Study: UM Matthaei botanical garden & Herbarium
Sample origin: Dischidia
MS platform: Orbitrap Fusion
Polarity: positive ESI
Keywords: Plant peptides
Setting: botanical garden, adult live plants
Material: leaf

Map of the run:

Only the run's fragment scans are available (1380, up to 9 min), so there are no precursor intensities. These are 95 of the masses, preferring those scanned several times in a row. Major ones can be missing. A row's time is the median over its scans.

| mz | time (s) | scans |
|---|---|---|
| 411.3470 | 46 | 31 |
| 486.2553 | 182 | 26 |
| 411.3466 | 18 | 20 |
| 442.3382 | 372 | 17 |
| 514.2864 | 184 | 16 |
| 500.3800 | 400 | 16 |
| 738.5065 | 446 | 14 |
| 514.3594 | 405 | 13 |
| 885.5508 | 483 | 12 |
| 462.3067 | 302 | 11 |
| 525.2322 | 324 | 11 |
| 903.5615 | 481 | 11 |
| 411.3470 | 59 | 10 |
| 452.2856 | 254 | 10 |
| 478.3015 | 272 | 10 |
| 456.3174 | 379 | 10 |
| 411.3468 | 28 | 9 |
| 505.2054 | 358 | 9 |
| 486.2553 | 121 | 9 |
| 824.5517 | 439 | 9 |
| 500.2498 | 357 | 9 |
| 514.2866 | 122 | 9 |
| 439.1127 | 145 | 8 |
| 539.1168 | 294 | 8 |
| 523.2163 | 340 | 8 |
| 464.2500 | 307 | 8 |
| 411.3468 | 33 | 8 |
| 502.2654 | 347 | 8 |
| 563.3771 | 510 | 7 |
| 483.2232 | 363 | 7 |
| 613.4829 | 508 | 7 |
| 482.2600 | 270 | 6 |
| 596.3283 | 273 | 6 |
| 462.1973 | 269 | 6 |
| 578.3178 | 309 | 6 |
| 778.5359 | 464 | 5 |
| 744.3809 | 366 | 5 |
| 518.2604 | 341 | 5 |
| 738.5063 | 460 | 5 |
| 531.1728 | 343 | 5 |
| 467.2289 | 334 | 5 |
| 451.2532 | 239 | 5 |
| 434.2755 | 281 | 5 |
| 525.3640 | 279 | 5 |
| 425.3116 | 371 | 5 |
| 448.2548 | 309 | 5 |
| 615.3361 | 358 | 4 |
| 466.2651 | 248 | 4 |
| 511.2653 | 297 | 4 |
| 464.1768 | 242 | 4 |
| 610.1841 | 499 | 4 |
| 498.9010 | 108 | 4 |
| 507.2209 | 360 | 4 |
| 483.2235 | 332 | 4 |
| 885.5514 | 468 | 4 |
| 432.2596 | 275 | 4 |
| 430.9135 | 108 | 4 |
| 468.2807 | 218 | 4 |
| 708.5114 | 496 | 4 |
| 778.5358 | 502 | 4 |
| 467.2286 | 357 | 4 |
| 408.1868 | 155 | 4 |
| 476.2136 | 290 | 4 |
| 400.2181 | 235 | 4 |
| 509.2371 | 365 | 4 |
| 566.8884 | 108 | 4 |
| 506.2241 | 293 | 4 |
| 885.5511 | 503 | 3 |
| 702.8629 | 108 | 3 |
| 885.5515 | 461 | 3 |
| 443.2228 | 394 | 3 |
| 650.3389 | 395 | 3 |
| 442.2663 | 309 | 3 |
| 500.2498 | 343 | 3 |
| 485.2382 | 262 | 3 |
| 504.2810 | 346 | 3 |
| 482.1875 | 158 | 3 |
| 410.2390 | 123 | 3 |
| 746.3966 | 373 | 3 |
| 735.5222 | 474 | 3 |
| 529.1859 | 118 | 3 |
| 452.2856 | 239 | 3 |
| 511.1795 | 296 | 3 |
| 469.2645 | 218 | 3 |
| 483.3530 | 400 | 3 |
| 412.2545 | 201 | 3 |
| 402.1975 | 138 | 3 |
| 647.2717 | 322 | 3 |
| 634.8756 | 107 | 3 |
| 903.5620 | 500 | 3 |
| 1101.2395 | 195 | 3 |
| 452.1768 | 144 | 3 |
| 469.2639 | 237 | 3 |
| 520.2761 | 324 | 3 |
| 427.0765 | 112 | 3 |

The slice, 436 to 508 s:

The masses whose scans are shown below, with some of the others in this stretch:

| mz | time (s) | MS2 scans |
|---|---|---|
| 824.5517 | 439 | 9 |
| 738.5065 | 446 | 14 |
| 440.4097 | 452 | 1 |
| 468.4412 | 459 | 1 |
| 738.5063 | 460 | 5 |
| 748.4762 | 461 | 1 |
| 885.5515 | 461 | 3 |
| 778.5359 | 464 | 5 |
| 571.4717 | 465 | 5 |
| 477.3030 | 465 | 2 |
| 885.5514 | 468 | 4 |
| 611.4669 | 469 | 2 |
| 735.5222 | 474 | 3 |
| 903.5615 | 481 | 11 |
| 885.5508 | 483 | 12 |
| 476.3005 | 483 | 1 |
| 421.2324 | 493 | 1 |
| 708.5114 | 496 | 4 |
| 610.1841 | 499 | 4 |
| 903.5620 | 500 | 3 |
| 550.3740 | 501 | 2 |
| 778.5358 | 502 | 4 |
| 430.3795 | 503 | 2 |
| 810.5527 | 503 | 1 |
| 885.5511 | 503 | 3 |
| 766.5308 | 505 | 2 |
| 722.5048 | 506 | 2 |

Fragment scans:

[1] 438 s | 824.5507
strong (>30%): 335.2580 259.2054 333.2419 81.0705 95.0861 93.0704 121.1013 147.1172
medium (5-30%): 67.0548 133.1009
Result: By mass alone: 147.1172 C11H15+, 133.1009 C10H13+, 121.1013 C9H13+, 95.0861 C7H11+, 93.0704 C7H9+, 81.0705 C6H9+, 67.0548 C5H7+.

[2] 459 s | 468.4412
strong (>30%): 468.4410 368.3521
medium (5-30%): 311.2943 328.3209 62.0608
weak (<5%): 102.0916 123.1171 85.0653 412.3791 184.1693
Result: Likely CCCCCCCCCCCCCCCCCC(=O)OCCN1C(C)(C)CC(O)CC1(C)C or a close isomer (C29H57NO3, [M+H]+). Likely class: Fatty Acyls.
Peak formulas, by exact mass:
  62.0608 C2H8NO+
  85.0653 C5H9O+
  102.0916 C5H12NO+
  123.1171 C9H15+
  311.2943 C20H39O2+ (C9H19NO lost)
  328.3209 C20H42NO2+ (C9H16O lost)
  368.3521 C23H46NO2+ (C6H12O lost)
  468.4410 precursor

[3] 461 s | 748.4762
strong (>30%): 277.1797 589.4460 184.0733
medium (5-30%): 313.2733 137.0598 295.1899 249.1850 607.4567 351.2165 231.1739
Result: Tentative composition C38H71NO11P+.
Peak formulas, by exact mass:
  137.0598 C8H9O2+
  184.0733 C5H15NO4P+
  231.1739 C16H23O+
  249.1850 C16H25O2+
  277.1797 C17H25O3+
  295.1899 C17H27O4+
  313.2733 C19H37O3+
  351.2165 C20H31O5+
  589.4460 C36H61O6+
  607.4567 C36H63O7+ (C2H8NO4P lost)

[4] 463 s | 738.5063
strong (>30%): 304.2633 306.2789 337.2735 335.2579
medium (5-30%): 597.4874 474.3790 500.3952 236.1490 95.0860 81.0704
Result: Ion formula C41H73NO8P+; adduct and structure open. Likely class: Glycerophospholipids.
Peak formulas, by exact mass:
  81.0704 C6H9+
  95.0860 C7H11+
  236.1490 C10H22NO5+
  304.2633 C20H34NO+
  306.2789 C20H36NO+
  335.2579 C21H35O3+
  337.2735 C21H37O3+
  597.4874 C39H65O4+ (C2H8NO4P lost)

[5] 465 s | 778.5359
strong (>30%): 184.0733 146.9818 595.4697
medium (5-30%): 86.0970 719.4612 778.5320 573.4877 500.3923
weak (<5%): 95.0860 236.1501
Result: Ion formula C42H78NNaO8P+; adduct and structure open. Likely class: Glycerophospholipids.
Peak formulas, by exact mass:
  86.0970 C5H12N+
  146.9818 C2H5NaO4P+
  719.4612 C39H69NaO8P+ (C3H9N lost)
  778.5320 precursor

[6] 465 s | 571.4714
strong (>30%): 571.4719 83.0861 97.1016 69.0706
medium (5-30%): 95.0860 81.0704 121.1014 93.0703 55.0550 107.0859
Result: Tentative composition C37H63O4+.
Peak formulas, by exact mass:
  55.0550 C4H7+
  69.0706 C5H9+
  81.0704 C6H9+
  83.0861 C6H11+
  93.0703 C7H9+
  95.0860 C7H11+
  97.1016 C7H13+
  107.0859 C8H11+
  121.1014 C9H13+
  571.4719 precursor

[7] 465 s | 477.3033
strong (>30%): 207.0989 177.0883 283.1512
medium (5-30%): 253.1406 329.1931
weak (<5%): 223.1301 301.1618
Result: No annotation.

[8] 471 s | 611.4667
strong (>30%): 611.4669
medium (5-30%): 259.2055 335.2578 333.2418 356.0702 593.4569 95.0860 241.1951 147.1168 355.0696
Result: Ion formula C39H63O5+; adduct and structure open.
Peak formulas, by exact mass:
  95.0860 C7H11+
  147.1168 C11H15+
  241.1951 C18H25+
  259.2055 C18H27O+
  333.2418 C21H33O3+
  335.2578 C21H35O3+
  593.4569 C39H61O4+ (H2O lost)
  611.4669 precursor

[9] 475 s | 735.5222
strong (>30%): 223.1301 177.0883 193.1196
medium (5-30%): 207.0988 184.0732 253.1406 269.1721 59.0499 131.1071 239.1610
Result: Tentative formulas, best first: C37H76NaO12+, score 0.15. By mass alone: 131.1071 C7H15O2+, 59.0499 C3H7O+.

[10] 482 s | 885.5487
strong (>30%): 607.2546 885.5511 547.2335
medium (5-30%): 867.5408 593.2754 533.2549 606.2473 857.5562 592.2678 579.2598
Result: [M+H]+ of C55H72N4O6; a weak lead is Pheophytin-b, C=Cc1c(C)c2cc3nc(c4c5[nH]c(cc6nc(cc1[nH]2)C(C=O)=C6CC)c(C)c5C(=O)C4C(=O)OC)C(CCC(=O)OCC=C(C)CCCC(C)CCCC(C)CCCC(C)C)C3C or something close to it. This scan alone may not settle the call.
Peak formulas, by exact mass:
  533.2549 C33H33N4O3+
  547.2335 C33H31N4O4+
  579.2598 C34H35N4O5+
  592.2678 C37H38NO6+
  593.2754 C35H37N4O5+
  606.2473 C35H34N4O6+•
  607.2546 C35H35N4O6+
  857.5562 C54H73N4O5+ (CO lost)
  867.5408 C55H71N4O5+ (H2O lost)
  885.5511 precursor

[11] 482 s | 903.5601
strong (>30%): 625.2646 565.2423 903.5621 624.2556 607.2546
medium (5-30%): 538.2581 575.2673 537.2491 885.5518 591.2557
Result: [M+H]+ of C55H74N4O7; a weak lead is C=Cc1c(C)c2cc3nc(c4c5nc(cc6[nH]c(cc1[nH]2)c(C)c6CC)C(C)=C5C(=O)OC4(O)C(=O)OC)C(CCC(=O)OCC=C(C)CCCC(C)CCCC(C)CCCC(C)C)C3C or something close to it.
Peak formulas, by exact mass:
  537.2491 C32H33N4O4+
  565.2423 C33H33N4O5+
  575.2673 C35H35N4O4+
  607.2546 C35H35N4O6+
  624.2556 C35H36N4O7+•
  625.2646 C35H37N4O7+
  885.5518 C55H73N4O6+ (H2O lost)
  903.5621 precursor

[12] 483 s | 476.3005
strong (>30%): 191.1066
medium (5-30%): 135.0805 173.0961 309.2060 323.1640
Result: Likely CCCCOCCOCC(O)COc1ccc(C(C)(C)c2ccc(OCC3CO3)cc2)cc1 (C27H38O6, [M+NH4]+). Likely class: Benzene and substituted derivatives.
Peak formulas, by exact mass:
  135.0805 C9H11O+
  173.0961 C12H13O+
  191.1066 C12H15O2+ from *C(C)(C)c1ccc(OCC2CO2)cc1
  309.2060 C18H29O4+ from *C(C)(C)c1ccc(OCC(O)COCCOCCCC)cc1
Ranked candidates for C27H38O6 [M+NH4]+:
  CCCCOCCOCC(O)COc1ccc(C(C)(C)c2ccc(OCC3CO3)cc2)cc1 0.78
  other 0.22

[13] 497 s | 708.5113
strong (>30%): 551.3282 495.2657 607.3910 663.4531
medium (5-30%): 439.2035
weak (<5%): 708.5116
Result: Tentative formulas, best first: C44H71NO4P+, score 0.13. Mass differences fit C2H7N to 663.4531.

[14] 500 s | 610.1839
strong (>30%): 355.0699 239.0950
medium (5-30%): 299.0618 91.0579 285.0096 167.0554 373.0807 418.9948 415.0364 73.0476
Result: Reads as siloxane background ion.

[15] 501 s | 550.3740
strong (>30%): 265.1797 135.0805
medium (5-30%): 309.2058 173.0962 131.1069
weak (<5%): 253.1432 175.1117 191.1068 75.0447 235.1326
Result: [M+NH4]+ of C31H48O7; best candidate, uncertain: CCCCOCCOCC(O)COc1ccc(C(C)(C)c2ccc(OCC(O)COCCCC)cc2)cc1. Likely class: Benzene and substituted derivatives.
Peak formulas, by exact mass:
  131.1069 C7H15O2+
  135.0805 C9H11O+
  173.0962 C12H13O+
  253.1432 C14H21O4+
  265.1797 C16H25O3+
  309.2058 C18H29O4+
Ranked candidates for C31H48O7 [M+NH4]+:
  CCCCOCCOCC(O)COc1ccc(C(C)(C)c2ccc(OCC(O)COCCCC)cc2)cc1 0.65
  CC(C)COCCOCC(O)COc1ccc(C(C)(C)c2ccc(OCC(O)COCC(C)C)cc2)cc1 (in silico) 0.03
  other 0.32

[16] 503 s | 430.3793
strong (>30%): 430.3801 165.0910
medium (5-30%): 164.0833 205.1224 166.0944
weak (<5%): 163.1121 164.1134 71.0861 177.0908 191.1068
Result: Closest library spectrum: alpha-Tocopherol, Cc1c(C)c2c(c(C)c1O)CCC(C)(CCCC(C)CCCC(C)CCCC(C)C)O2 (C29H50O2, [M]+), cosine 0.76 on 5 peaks; too weak to name it.

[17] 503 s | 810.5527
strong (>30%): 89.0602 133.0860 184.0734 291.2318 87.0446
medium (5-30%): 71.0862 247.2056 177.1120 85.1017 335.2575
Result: By mass alone: 89.0602 C4H9O2+, 87.0446 C4H7O2+, 85.1017 C6H13+, 71.0862 C5H11+. Often a marker: 89.0602 (polyethylene glycol unit); isomers are possible.

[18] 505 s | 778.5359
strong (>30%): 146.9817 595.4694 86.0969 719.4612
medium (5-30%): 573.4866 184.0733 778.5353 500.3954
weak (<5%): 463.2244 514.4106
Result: C42H78NNaO8P+; most likely C42H78NO8P as [M+Na]+. No structure assigned. Likely class: Glycerophospholipids.
Peak formulas, by exact mass:
  86.0969 C5H12N+
  146.9817 C2H5NaO4P+
  463.2244 C23H37NaO6P+
  719.4612 C39H69NaO8P+ (C3H9N lost)
  778.5353 precursor

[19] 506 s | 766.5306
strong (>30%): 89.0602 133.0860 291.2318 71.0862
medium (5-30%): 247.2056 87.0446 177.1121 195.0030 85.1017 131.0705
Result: [M+NH4]+ of C39H72O13; a weak lead is CCCCCCCCCc1ccc(OCCOCCOCCOCCOCCOCCOCCOCCOCCOCCOCCOCCO)cc1 or something close to it.
Peak formulas, by exact mass:
  71.0862 C5H11+
  85.1017 C6H13+
  87.0446 C4H7O2+
  89.0602 C4H9O2+
  131.0705 C6H11O3+
  133.0860 C6H13O3+
  177.1121 C8H17O4+
  247.2056 C17H27O+
  291.2318 C19H31O2+
Ranked candidates for C39H72O13 [M+NH4]+:
  CCCCCCCCCc1ccc(OCCOCCOCCOCCOCCOCCOCCOCCOCCOCCOCCOCCO)cc1 0.33
  CCCCCCC(C)(C)c1ccc(OCCOCCOCCOCCOCCOCCOCCOCCOCCOCCOCCOCCO)cc1 0.04
  other 0.63

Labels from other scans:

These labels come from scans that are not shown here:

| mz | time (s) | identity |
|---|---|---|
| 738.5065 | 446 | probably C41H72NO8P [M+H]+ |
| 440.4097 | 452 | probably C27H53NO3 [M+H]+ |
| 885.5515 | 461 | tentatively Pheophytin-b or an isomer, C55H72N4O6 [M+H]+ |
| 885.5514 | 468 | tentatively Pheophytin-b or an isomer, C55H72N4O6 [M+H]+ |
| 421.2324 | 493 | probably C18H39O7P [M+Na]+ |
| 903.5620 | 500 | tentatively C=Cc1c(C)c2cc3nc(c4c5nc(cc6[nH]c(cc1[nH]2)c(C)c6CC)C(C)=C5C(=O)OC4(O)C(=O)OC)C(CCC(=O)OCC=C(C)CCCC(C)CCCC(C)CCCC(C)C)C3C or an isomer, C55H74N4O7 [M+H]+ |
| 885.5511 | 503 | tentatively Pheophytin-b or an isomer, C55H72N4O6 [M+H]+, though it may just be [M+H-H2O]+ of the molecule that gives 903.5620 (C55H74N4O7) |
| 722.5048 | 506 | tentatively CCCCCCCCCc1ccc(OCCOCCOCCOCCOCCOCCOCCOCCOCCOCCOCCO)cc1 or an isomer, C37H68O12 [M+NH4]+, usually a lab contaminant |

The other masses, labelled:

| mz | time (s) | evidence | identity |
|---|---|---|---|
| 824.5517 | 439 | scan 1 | no label |
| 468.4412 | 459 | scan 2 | likely CCCCCCCCCCCCCCCCCC(=O)OCCN1C(C)(C)CC(O)CC1(C)C or an isomer, C29H57NO3 [M+H]+, usually a lab contaminant |
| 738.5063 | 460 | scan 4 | C41H73NO8P+ |
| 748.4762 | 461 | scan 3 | tentatively C38H71NO11P+ |
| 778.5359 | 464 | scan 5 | C42H78NNaO8P+ |
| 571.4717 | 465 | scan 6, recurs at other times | tentatively C37H63O4+ (perhaps background, or a peak's tail) |
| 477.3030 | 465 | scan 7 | no label |
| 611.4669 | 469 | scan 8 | C39H63O5+ |
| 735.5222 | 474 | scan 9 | no label |
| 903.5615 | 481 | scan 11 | tentatively C=Cc1c(C)c2cc3nc(c4c5nc(cc6[nH]c(cc1[nH]2)c(C)c6CC)C(C)=C5C(=O)OC4(O)C(=O)OC)C(CCC(=O)OCC=C(C)CCCC(C)CCCC(C)CCCC(C)C)C3C or an isomer, C55H74N4O7 [M+H]+ |
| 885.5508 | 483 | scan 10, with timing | tentatively Pheophytin-b or an isomer, C55H72N4O6 [M+H]+, though it may just be [M+H-H2O]+ of the molecule that gives 903.5615 (C55H74N4O7) |
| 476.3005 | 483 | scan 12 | likely CCCCOCCOCC(O)COc1ccc(C(C)(C)c2ccc(OCC3CO3)cc2)cc1, C27H38O6 [M+NH4]+, usually a lab contaminant |
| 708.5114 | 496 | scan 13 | no label |
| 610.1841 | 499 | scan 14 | probably a siloxane background ion |
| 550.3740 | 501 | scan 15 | tentatively CCCCOCCOCC(O)COc1ccc(C(C)(C)c2ccc(OCC(O)COCCCC)cc2)cc1, C31H48O7 [M+NH4]+, usually a lab contaminant |
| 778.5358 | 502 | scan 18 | probably C42H78NO8P [M+Na]+ |
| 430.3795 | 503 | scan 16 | no label |
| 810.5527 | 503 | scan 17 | no label |
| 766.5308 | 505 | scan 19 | tentatively CCCCCCCCCc1ccc(OCCOCCOCCOCCOCCOCCOCCOCCOCCOCCOCCOCCO)cc1 or an isomer, C39H72O13 [M+NH4]+, usually a lab contaminant |